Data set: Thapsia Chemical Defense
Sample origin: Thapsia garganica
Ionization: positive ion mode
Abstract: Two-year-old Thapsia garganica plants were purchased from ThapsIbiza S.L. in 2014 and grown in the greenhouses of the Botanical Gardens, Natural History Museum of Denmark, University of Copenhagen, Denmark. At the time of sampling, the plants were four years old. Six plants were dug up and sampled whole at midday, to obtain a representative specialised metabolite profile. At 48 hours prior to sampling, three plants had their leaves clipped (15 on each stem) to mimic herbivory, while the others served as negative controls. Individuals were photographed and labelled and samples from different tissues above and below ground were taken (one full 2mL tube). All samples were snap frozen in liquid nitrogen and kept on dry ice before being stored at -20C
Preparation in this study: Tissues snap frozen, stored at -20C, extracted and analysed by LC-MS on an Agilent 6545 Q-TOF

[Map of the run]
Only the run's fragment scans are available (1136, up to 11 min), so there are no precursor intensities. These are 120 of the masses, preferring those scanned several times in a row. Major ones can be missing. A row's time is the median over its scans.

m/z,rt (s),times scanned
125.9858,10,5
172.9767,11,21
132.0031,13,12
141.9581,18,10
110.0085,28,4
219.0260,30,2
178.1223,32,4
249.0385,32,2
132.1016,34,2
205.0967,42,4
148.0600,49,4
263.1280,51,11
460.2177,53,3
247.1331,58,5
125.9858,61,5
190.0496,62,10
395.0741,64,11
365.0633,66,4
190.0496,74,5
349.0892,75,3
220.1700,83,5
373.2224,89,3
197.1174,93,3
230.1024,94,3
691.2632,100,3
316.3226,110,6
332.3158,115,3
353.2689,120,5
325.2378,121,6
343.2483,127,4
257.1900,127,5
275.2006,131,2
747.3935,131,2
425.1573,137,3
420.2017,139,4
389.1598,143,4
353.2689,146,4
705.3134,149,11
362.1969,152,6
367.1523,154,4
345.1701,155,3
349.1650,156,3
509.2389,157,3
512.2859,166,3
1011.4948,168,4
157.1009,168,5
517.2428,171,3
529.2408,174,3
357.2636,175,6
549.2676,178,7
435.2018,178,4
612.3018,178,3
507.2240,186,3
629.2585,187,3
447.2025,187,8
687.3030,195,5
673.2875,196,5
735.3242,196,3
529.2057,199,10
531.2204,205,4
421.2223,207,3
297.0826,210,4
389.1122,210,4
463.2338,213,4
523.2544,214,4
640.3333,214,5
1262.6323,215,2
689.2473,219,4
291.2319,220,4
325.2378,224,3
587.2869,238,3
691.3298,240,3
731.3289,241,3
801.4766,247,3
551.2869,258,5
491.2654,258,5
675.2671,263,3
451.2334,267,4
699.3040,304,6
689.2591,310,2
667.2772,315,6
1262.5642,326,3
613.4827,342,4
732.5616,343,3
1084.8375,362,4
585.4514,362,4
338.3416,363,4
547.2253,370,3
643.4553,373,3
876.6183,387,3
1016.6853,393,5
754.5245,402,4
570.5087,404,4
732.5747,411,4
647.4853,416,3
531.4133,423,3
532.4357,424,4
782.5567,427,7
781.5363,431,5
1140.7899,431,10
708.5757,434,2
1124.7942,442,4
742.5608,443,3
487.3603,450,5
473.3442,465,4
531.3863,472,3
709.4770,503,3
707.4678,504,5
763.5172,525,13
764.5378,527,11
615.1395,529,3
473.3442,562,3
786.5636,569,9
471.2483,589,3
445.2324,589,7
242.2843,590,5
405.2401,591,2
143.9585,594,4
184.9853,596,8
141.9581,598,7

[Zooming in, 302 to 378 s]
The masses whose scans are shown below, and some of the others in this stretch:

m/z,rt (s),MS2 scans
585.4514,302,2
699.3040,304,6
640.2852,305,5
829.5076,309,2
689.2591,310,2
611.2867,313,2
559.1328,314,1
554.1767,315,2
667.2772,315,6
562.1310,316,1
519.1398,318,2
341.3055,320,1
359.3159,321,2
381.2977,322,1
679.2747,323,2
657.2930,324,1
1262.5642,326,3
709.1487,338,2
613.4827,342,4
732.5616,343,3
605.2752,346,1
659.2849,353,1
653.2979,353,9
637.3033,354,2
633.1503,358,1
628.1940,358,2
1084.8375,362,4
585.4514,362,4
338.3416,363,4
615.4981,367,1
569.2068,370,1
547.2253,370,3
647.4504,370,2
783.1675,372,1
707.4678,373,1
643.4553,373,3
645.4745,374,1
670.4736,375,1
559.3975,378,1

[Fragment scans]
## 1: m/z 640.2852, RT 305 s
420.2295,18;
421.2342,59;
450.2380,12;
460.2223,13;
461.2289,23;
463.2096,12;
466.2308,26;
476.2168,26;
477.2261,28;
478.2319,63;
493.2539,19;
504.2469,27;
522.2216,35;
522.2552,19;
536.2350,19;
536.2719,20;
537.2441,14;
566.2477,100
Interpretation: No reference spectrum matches. No formula scored well. Mass differences fit C6H10O5 to 478.2319, C6H12O6 to 460.2223.

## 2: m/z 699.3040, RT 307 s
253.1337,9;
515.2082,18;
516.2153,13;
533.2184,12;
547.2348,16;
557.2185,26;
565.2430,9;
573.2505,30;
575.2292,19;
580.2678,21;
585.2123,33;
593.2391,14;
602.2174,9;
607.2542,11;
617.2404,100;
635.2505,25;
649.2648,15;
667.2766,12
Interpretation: Likely formula C38H42N4O9 ([M+H]+, ion C38H43N4O9+). Confidence 0.80. Likely class: Tetrapyrroles and derivatives.
Peaks:
  667.2766 C37H39N4O8+ (CH4O lost)
  649.2648 C37H37N4O7+
  635.2505 C36H35N4O7+
  617.2404 C36H33N4O6+
  607.2542 C35H35N4O6+ (C3H8O3 lost)
  602.2174 C37H32NO7+
  593.2391 C34H33N4O6+
  253.1337 C16H17N2O+

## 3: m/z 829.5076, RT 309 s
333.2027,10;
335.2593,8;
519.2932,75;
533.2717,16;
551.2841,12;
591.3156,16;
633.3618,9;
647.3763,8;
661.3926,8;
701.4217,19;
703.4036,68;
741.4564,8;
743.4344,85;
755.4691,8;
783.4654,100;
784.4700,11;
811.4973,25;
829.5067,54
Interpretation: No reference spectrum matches. No formula scored well. Mass differences fit H2O to 811.4973, C2H6O to 783.4654.

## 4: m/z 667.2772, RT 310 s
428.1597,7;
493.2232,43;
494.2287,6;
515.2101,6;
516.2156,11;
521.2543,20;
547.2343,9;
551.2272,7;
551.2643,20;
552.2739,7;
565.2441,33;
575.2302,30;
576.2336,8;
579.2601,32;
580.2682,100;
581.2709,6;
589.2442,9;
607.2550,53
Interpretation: Likely formula C37H38N4O8 ([M+H]+, ion C37H39N4O8+). This scan alone may not settle the call. Confidence 0.74.
Peaks:
  607.2550 C35H35N4O6+ (C2H4O2 lost)
  589.2442 C35H33N4O5+ (C2H6O3 lost)
  580.2682 C36H38NO6+ (CHN3O2 lost)
  579.2601 C34H35N4O5+ (C3H4O3 lost)
  575.2302 C34H31N4O5+ (C3H8O3 lost)
  565.2441 C33H33N4O5+
  552.2739 C35H38NO5+
  551.2272 C32H31N4O5+
  516.2156 C34H30NO4+
  428.1597 C25H22N3O4+

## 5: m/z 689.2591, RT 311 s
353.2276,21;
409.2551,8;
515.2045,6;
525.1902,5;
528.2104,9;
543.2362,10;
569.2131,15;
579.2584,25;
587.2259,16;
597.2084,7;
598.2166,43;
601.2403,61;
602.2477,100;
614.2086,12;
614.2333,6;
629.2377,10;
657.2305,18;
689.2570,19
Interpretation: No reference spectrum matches. Tentative formulas, best first: C38H41O12+, score 0.22. Mass differences fit CH4O to 657.2305, C2H4O2 to 629.2377.

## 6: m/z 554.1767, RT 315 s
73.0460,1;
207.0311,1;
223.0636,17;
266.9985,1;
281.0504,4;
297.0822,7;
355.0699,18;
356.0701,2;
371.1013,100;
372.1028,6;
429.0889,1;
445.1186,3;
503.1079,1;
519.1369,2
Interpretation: Likely siloxane background ion. Confidence 0.95.

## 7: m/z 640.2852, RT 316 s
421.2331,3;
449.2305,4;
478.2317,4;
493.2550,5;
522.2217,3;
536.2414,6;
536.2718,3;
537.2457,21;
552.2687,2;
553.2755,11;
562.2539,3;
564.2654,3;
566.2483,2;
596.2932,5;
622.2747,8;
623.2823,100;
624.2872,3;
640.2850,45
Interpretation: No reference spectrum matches. Tentative formulas, best first: C31H47NO11P+, score 0.74; C33H42N3O10+, score 0.22. Top candidate: [M+H]+ of C31H46NO11P. Under C31H47NO11P+: fragment formulas: 622.2747 C31H45NO10P+, 596.2932 C30H47NO9P+, 536.2414 C27H39NO8P+.

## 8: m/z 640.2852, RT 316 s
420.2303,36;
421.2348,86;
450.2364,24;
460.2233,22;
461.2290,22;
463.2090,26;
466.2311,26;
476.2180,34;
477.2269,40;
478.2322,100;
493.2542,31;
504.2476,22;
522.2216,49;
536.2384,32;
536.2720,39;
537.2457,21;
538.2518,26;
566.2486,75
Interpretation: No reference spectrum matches. No formula scored well. Mass differences fit C6H10O5 to 478.2322, C6H12O6 to 460.2233.

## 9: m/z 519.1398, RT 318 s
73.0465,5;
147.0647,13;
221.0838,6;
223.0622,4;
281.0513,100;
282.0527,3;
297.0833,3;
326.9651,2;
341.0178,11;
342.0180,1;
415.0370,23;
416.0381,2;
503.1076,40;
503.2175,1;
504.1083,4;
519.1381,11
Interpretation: Likely siloxane background ion. Confidence 0.95.

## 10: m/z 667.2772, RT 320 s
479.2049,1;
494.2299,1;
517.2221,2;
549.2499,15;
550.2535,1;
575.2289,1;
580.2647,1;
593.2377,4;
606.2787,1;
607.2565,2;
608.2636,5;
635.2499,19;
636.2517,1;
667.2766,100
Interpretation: Likely formula C37H38N4O8 ([M+H]+, ion C37H39N4O8+). Confidence 0.80.
Peaks:
  667.2766 C37H39N4O8+ precursor
  635.2499 C36H35N4O7+ (CH4O lost)
  607.2565 C35H35N4O6+ (C2H4O2 lost)
  593.2377 C34H33N4O6+ (C3H6O2 lost)
  575.2289 C34H31N4O5+ (C3H8O3 lost)

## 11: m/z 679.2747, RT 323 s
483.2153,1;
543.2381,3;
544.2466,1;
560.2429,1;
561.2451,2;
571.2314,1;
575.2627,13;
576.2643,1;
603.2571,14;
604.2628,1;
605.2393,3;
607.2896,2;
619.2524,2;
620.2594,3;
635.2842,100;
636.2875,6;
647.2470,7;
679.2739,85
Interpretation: Ion formula probably C36H40N4NaO8+. Confidence 0.50.
Structure candidates for C36H40N4O8 [M+Na]+, most likely first:
  Cc1c2[nH]c(c1CCC(=O)O)C=c1[nH]c(c(CCC(=O)O)c1C)=Cc1[nH]c(c(CCC(=O)O)c1C)C=c1[nH]c(c(CCC(=O)O)c1C)=C2, p=0.08
  CCc1c(C)c2cc3[nH]c(cc4nc(c(CC(=O)OC)c5nc(cc1[nH]2)C(C)=C5C(=O)OC)C(CCC(=O)OC)C4C)c(C)c3C(=O)O, p=0.04
  none of these, p=0.88
Peaks:
  679.2739 C36H40N4NaO8+ precursor
  647.2470 C35H36N4NaO7+ (CH4O lost)
  635.2842 C35H40N4NaO6+ (CO2 lost)

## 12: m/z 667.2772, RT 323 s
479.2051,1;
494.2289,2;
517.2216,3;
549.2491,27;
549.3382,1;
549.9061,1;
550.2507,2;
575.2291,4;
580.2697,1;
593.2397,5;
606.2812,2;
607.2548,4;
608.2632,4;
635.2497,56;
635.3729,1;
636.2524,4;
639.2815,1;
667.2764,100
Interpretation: Likely formula C37H38N4O8 ([M+H]+, ion C37H39N4O8+). Confidence 0.80. Likely class: Tetrapyrroles and derivatives.
Peaks:
  667.2764 C37H39N4O8+ precursor
  635.2497 C36H35N4O7+ (CH4O lost)
  607.2548 C35H35N4O6+ (C2H4O2 lost)
  593.2397 C34H33N4O6+ (C3H6O2 lost)
  575.2291 C34H31N4O5+ (C3H8O3 lost)

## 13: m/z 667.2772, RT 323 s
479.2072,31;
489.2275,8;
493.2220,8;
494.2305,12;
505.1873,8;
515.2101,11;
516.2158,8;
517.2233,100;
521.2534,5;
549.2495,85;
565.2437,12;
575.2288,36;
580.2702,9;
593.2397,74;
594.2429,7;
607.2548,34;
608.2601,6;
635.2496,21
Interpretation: Likely formula C37H38N4O8 ([M+H]+, ion C37H39N4O8+). This scan alone may not settle the call. Confidence 0.75.
Peaks:
  635.2496 C36H35N4O7+ (CH4O lost)
  607.2548 C35H35N4O6+ (C2H4O2 lost)
  593.2397 C34H33N4O6+ (C3H6O2 lost)
  580.2702 C36H38NO6+ (CHN3O2 lost)
  575.2288 C34H31N4O5+ (C3H8O3 lost)
  565.2437 C33H33N4O5+
  516.2158 C34H30NO4+

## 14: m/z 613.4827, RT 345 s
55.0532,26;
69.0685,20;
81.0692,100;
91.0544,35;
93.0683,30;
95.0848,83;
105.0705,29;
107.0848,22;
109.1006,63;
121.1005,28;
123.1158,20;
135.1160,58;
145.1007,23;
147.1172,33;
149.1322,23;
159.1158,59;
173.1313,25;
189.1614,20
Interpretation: Ion formula C39H65O5+; adduct and structure open. Confidence 0.99.
Peaks:
  173.1313 C13H17+
  159.1158 C12H15+
  149.1322 C11H17+
  147.1172 C11H15+
  145.1007 C11H13+
  135.1160 C10H15+
  123.1158 C9H15+
  121.1005 C9H13+
  109.1006 C8H13+
  107.0848 C8H11+
  105.0705 C8H9+
  95.0848 C7H11+
  91.0544 C7H7+
  81.0692 C6H9+
  69.0685 C5H9+
  55.0532 C4H7+

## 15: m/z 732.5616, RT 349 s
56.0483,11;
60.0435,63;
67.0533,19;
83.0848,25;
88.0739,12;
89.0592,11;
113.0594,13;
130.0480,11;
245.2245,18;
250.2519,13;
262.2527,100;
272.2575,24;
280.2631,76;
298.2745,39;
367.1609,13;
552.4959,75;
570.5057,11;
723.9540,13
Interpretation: Likely formula C40H77NO10 ([M+H]+, ion C40H78NO10+). Confidence 0.92.
Peaks:
  570.5057 C34H68NO5+
  552.4959 C34H66NO4+
  298.2745 C18H36NO2+
  280.2631 C18H34NO+
  272.2575 C16H34NO2+
  262.2527 C18H32N+
  250.2519 C17H32N+
  245.2245 C18H29+
  113.0594 C6H9O2+
  83.0848 C6H11+
  67.0533 C5H7+
  60.0435 C2H6NO+
  56.0483 C3H6N+

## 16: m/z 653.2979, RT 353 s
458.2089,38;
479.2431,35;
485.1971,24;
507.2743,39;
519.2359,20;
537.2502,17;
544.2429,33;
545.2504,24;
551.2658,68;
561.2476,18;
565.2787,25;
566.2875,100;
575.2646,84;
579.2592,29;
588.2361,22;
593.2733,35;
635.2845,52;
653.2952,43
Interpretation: Ion formula probably C37H41N4O7+. Confidence 0.81.
Peaks:
  653.2952 C37H41N4O7+ precursor
  635.2845 C37H39N4O6+ (H2O lost)
  593.2733 C35H37N4O5+ (C2H4O2 lost)
  579.2592 C34H35N4O5+ (C3H6O2 lost)
  575.2646 C35H35N4O4+ (C2H6O3 lost)
  565.2787 C34H37N4O4+ (C3H4O3 lost)
  561.2476 C34H33N4O4+ (C3H8O3 lost)
  551.2658 C33H35N4O4+
  537.2502 C32H33N4O4+

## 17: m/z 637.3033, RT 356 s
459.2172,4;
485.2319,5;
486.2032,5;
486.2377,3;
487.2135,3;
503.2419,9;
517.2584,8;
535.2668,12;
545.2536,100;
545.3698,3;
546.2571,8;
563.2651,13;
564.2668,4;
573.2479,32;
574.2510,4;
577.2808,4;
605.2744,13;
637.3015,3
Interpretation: Likely formula C37H40N4O6 ([M+H]+, ion C37H41N4O6+). Confidence 0.95. Likely class: Tetrapyrroles and derivatives.
Structure candidates for C37H40N4O6 [M+H]+, most likely first:
  C=Cc1c(C)c2cc3nc(c(CC(=O)OC)c4nc(cc5[nH]c(cc1[nH]2)c(C)c5CC)C(C)=C4C(=O)OC)C(=CCC(=O)OC)C3C, p=0.26
  C=Cc1c(C)c2cc3nc(c(CCC(=O)OC)c4nc(cc5[nH]c(cc1[nH]2)c(C)c5CC)C(C)=C4C(=O)OC)C(CCC(=O)O)=C3C, p=0.03
  none of these, p=0.71
Peaks:
  637.3015 C37H41N4O6+ precursor
  605.2744 C36H37N4O5+ (CH4O lost)
  573.2479 C35H33N4O4+
  563.2651 C34H35N4O4+ (C3H6O2 lost)
  545.2536 C34H33N4O3+ (C3H8O3 lost)
  535.2668 C33H35N4O3+

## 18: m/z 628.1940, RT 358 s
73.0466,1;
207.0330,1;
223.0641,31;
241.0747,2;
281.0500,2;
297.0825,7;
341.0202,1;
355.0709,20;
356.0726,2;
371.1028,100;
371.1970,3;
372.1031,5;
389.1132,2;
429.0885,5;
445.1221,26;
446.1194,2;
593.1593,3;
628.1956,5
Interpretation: Likely siloxane background ion. Confidence 0.95.

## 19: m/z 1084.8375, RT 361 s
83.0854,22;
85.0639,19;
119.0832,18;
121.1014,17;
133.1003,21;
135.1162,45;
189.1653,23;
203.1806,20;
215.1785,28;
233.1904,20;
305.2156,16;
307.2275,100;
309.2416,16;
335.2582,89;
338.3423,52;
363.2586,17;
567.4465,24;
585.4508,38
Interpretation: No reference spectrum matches. No formula scored well. Low-mass fragments fit 135.1162 C10H15+, 133.1003 C10H13+, 121.1014 C9H13+, 83.0854 C6H11+.

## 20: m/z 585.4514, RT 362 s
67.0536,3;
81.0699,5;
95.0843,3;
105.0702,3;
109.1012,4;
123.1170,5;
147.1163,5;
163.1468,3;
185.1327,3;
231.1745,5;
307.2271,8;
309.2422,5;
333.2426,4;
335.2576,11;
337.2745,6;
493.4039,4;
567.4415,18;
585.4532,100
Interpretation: Ion formula C37H61O5+; adduct and structure open. Confidence 0.95. Likely class: Glycerolipids.
Peaks:
  585.4532 C37H61O5+ precursor
  567.4415 C37H59O4+ (H2O lost)
  493.4039 C34H53O2+ (C3H8O3 lost)
  337.2745 C21H37O3+
  335.2576 C21H35O3+
  333.2426 C21H33O3+
  309.2422 C19H33O3+
  307.2271 C19H31O3+
  231.1745 C16H23O+
  185.1327 C14H17+
  163.1468 C12H19+
  147.1163 C11H15+
  123.1170 C9H15+
  109.1012 C8H13+
  105.0702 C8H9+
  95.0843 C7H11+
  81.0699 C6H9+
  67.0536 C5H7+

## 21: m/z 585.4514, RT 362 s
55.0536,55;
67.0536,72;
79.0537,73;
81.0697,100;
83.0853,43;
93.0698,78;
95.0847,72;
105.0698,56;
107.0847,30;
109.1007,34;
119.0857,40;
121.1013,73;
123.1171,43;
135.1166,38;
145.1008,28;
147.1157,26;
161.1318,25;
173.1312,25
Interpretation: Ion formula C37H61O5+; adduct and structure open. Confidence 0.97.
Peaks:
  173.1312 C13H17+
  161.1318 C12H17+
  147.1157 C11H15+
  145.1008 C11H13+
  135.1166 C10H15+
  123.1171 C9H15+
  121.1013 C9H13+
  119.0857 C9H11+
  109.1007 C8H13+
  107.0847 C8H11+
  105.0698 C8H9+
  95.0847 C7H11+
  93.0698 C7H9+
  83.0853 C6H11+
  81.0697 C6H9+
  79.0537 C6H7+
  67.0536 C5H7+
  55.0536 C4H7+

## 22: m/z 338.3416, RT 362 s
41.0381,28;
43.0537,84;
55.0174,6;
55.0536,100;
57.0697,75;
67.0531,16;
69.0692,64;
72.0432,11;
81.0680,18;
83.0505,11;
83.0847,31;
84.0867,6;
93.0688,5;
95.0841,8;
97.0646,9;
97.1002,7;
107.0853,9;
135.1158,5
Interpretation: Ion formula C22H44NO+; adduct and structure open. Confidence 1.00. Likely class: Fatty Acyls.
Peaks:
  135.1158 C10H15+
  107.0853 C8H11+
  97.1002 C7H13+
  97.0646 C6H9O+
  95.0841 C7H11+
  93.0688 C7H9+
  83.0847 C6H11+
  72.0432 C3H6NO+
  69.0692 C5H9+
  67.0531 C5H7+
  57.0697 C4H9+
  55.0536 C4H7+
  55.0174 C3H3O+
  43.0537 C3H7+
  41.0381 C3H5+

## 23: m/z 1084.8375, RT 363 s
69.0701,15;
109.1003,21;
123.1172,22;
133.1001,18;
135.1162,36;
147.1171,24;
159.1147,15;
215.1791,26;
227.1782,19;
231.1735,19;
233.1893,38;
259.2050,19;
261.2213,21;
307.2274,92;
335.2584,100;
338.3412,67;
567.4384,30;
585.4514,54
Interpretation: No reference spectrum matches. No formula scored well. Low-mass fragments fit 147.1171 C11H15+, 135.1162 C10H15+, 123.1172 C9H15+, 69.0701 C5H9+.

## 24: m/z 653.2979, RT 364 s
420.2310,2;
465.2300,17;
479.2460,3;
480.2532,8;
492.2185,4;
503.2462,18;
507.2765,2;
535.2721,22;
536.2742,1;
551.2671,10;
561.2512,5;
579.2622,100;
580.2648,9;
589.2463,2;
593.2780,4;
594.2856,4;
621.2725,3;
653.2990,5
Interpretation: Likely formula C37H40N4O7 ([M+H]+, ion C37H41N4O7+). Confidence 0.95. Likely class: Tetrapyrroles and derivatives.
Structure candidates for C37H40N4O7 [M+H]+, most likely first:
  C=Cc1c(C)c2cc3nc(c4c5nc(cc6[nH]c(cc1[nH]2)c(C)c6CC)C(C)=C5C(=O)OC4(OC)C(=O)OC)C(CCC(=O)OC)C3C, p=0.26
  C=Cc1c2[nH]c(c1C)C=C1N=C(C(=C(O)C(=O)OC)C3=NC(=CC4=NC(=C2)C(C)=C4CC)C(C)=C3C(=O)OC)C(CCC(=O)OC)C1C, p=0.24
  CCC1=C(C=O)c2cc3[nH]c(cc4nc(c5c6[nH]c(cc1n2)c(C)c6C(=O)C5(OC)C(=O)OC)C(CCC(=O)OC)C4C)c(C)c3CC (in silico), p=0.03
  none of these, p=0.47
Peaks:
  653.2990 C37H41N4O7+ precursor
  593.2780 C35H37N4O5+ (C2H4O2 lost)
  579.2622 C34H35N4O5+ (C3H6O2 lost)
  561.2512 C34H33N4O4+ (C3H8O3 lost)
  551.2671 C33H35N4O4+
  535.2721 C33H35N4O3+
  480.2532 C32H34NO3+

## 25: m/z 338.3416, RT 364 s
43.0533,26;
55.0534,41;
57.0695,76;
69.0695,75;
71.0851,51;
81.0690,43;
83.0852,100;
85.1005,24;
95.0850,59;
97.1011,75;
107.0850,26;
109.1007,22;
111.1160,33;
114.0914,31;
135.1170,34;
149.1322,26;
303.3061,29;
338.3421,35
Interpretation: Ion formula C22H44NO+; adduct and structure open. Confidence 1.00. Likely class: Fatty Acyls.
Peaks:
  338.3421 C22H44NO+ precursor
  149.1322 C11H17+
  135.1170 C10H15+
  114.0914 C6H12NO+
  111.1160 C8H15+
  109.1007 C8H13+
  107.0850 C8H11+
  97.1011 C7H13+
  95.0850 C7H11+
  85.1005 C6H13+
  83.0852 C6H11+
  81.0690 C6H9+
  71.0851 C5H11+
  69.0695 C5H9+
  57.0695 C4H9+
  55.0534 C4H7+
  43.0533 C3H7+

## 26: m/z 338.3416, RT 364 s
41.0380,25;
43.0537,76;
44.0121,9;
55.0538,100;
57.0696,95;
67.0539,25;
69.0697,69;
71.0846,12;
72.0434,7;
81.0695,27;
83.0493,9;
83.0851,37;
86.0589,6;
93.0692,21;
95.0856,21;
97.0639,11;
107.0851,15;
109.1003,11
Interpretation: Ion formula C22H44NO+; adduct and structure open. Confidence 1.00.
Peaks:
  109.1003 C8H13+
  107.0851 C8H11+
  97.0639 C6H9O+
  95.0856 C7H11+
  93.0692 C7H9+
  86.0589 C4H8NO+
  83.0851 C6H11+
  83.0493 C5H7O+
  81.0695 C6H9+
  72.0434 C3H6NO+
  71.0846 C5H11+
  69.0697 C5H9+
  67.0539 C5H7+
  57.0696 C4H9+
  55.0538 C4H7+
  44.0121 CH2NO+
  43.0537 C3H7+
  41.0380 C3H5+

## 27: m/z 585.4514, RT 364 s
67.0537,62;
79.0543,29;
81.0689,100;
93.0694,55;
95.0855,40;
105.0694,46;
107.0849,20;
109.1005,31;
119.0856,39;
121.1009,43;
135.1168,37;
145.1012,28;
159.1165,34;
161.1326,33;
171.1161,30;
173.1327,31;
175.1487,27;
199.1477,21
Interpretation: Ion formula C37H61O5+; adduct and structure open. Confidence 0.97.
Peaks:
  199.1477 C15H19+
  175.1487 C13H19+
  173.1327 C13H17+
  171.1161 C13H15+
  161.1326 C12H17+
  159.1165 C12H15+
  145.1012 C11H13+
  135.1168 C10H15+
  121.1009 C9H13+
  119.0856 C9H11+
  109.1005 C8H13+
  107.0849 C8H11+
  105.0694 C8H9+
  95.0855 C7H11+
  93.0694 C7H9+
  81.0689 C6H9+
  79.0543 C6H7+
  67.0537 C5H7+

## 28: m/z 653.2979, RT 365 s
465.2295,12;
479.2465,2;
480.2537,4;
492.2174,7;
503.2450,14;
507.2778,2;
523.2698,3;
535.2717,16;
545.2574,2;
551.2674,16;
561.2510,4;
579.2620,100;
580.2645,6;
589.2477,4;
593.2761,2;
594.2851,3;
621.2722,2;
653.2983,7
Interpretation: Likely formula C37H40N4O7 ([M+H]+, ion C37H41N4O7+). Confidence 0.94. Likely class: Tetrapyrroles and derivatives.
Structure candidates for C37H40N4O7 [M+H]+, most likely first:
  C=Cc1c(C)c2cc3nc(c4c5nc(cc6[nH]c(cc1[nH]2)c(C)c6CC)C(C)=C5C(=O)OC4(OC)C(=O)OC)C(CCC(=O)OC)C3C, p=0.25
  C=Cc1c2[nH]c(c1C)C=C1N=C(C(=C(O)C(=O)OC)C3=NC(=CC4=NC(=C2)C(C)=C4CC)C(C)=C3C(=O)OC)C(CCC(=O)OC)C1C, p=0.24
  CCC1=C(C=O)c2cc3[nH]c(cc4nc(c5c6[nH]c(cc1n2)c(C)c6C(=O)C5(OC)C(=O)OC)C(CCC(=O)OC)C4C)c(C)c3CC (in silico), p=0.03
  none of these, p=0.48
Peaks:
  653.2983 C37H41N4O7+ precursor
  579.2620 C34H35N4O5+ (C3H6O2 lost)
  561.2510 C34H33N4O4+ (C3H8O3 lost)
  551.2674 C33H35N4O4+
  535.2717 C33H35N4O3+
  492.2174 C32H30NO4+
  480.2537 C32H34NO3+

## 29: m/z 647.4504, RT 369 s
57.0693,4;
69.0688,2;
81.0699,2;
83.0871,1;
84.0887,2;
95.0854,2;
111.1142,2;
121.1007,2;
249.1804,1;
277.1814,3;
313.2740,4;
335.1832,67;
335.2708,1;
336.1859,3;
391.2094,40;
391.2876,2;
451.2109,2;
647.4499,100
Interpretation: Likely formula C36H64O8 ([M+Na]+, ion C36H64NaO8+). Confidence 0.76.
Peaks:
  647.4499 C36H64NaO8+ precursor
  391.2094 C20H32NaO6+
  313.2740 C19H37O3+
  57.0693 C4H9+

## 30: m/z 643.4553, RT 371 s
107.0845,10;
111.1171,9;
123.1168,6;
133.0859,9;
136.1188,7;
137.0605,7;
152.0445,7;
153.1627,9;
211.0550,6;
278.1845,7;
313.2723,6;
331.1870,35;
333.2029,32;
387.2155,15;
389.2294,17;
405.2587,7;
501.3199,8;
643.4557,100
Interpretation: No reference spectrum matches. No formula scored well. Low-mass fragments fit 153.1627 C11H21+, 152.0445 C6H6N3O2+, 123.1168 C9H15+, 111.1171 C8H15+.

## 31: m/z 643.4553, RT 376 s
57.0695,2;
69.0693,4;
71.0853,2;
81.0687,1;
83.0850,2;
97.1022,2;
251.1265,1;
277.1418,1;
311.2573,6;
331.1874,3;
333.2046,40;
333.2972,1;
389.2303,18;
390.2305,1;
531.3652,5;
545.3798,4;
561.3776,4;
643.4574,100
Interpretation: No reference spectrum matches. Tentative formulas, best first: C39H63O7+, score 0.40. Low-mass fragments fit 69.0693 C5H9+.

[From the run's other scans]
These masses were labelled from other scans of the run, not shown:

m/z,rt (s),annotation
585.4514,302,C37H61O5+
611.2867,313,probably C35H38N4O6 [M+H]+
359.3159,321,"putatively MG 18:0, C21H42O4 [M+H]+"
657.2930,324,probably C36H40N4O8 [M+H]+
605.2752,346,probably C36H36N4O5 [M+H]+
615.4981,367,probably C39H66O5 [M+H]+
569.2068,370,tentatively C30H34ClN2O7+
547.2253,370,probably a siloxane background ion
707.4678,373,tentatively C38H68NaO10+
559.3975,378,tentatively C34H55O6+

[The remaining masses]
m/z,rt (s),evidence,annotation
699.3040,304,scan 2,probably C38H42N4O9 [M+H]+
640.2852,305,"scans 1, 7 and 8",unknown
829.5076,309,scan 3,unknown
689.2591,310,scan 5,unknown
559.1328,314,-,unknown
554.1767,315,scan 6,probably a siloxane background ion
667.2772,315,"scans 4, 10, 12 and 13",probably C37H38N4O8 [M+H]+
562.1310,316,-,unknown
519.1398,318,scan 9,probably a siloxane background ion
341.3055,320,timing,probably [M+H-H2O]+ of the molecule that gives 359.3159 (putatively MG 18:0)
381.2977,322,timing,probably [M+Na]+ of the molecule that gives 359.3159 (putatively MG 18:0)
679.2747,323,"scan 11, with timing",probably [M+Na]+ of the molecule that gives 657.2930 (C36H40N4O8)
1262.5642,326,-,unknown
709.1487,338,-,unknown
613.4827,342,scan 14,C39H65O5+
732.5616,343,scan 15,probably C40H77NO10 [M+H]+
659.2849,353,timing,probably [M+Na]+ of the molecule that gives 637.3033 (C37H40N4O6)
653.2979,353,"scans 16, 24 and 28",probably C37H40N4O7 [M+H]+
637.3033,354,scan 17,probably C37H40N4O6 [M+H]+
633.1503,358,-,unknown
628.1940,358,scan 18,probably a siloxane background ion
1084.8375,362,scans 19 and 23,unknown
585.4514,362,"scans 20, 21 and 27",C37H61O5+
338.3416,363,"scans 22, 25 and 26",C22H44NO+
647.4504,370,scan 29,probably C36H64O8 [M+Na]+
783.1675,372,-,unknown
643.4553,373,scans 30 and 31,unknown
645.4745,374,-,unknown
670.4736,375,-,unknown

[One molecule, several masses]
- At 321 s, 3 masses probably come from one molecule, putatively MG 18:0 (C21H42O4): 359.3159 [M+H]+, 381.2977 [M+Na]+ and 341.3055 [M+H-H2O]+.
- At 324 s, 2 masses probably come from one molecule, C36H40N4O8: 657.2930 [M+H]+ and 679.2747 [M+Na]+.
- At 354 s, 2 masses probably come from one molecule, C37H40N4O6: 637.3033 [M+H]+ and 659.2849 [M+Na]+.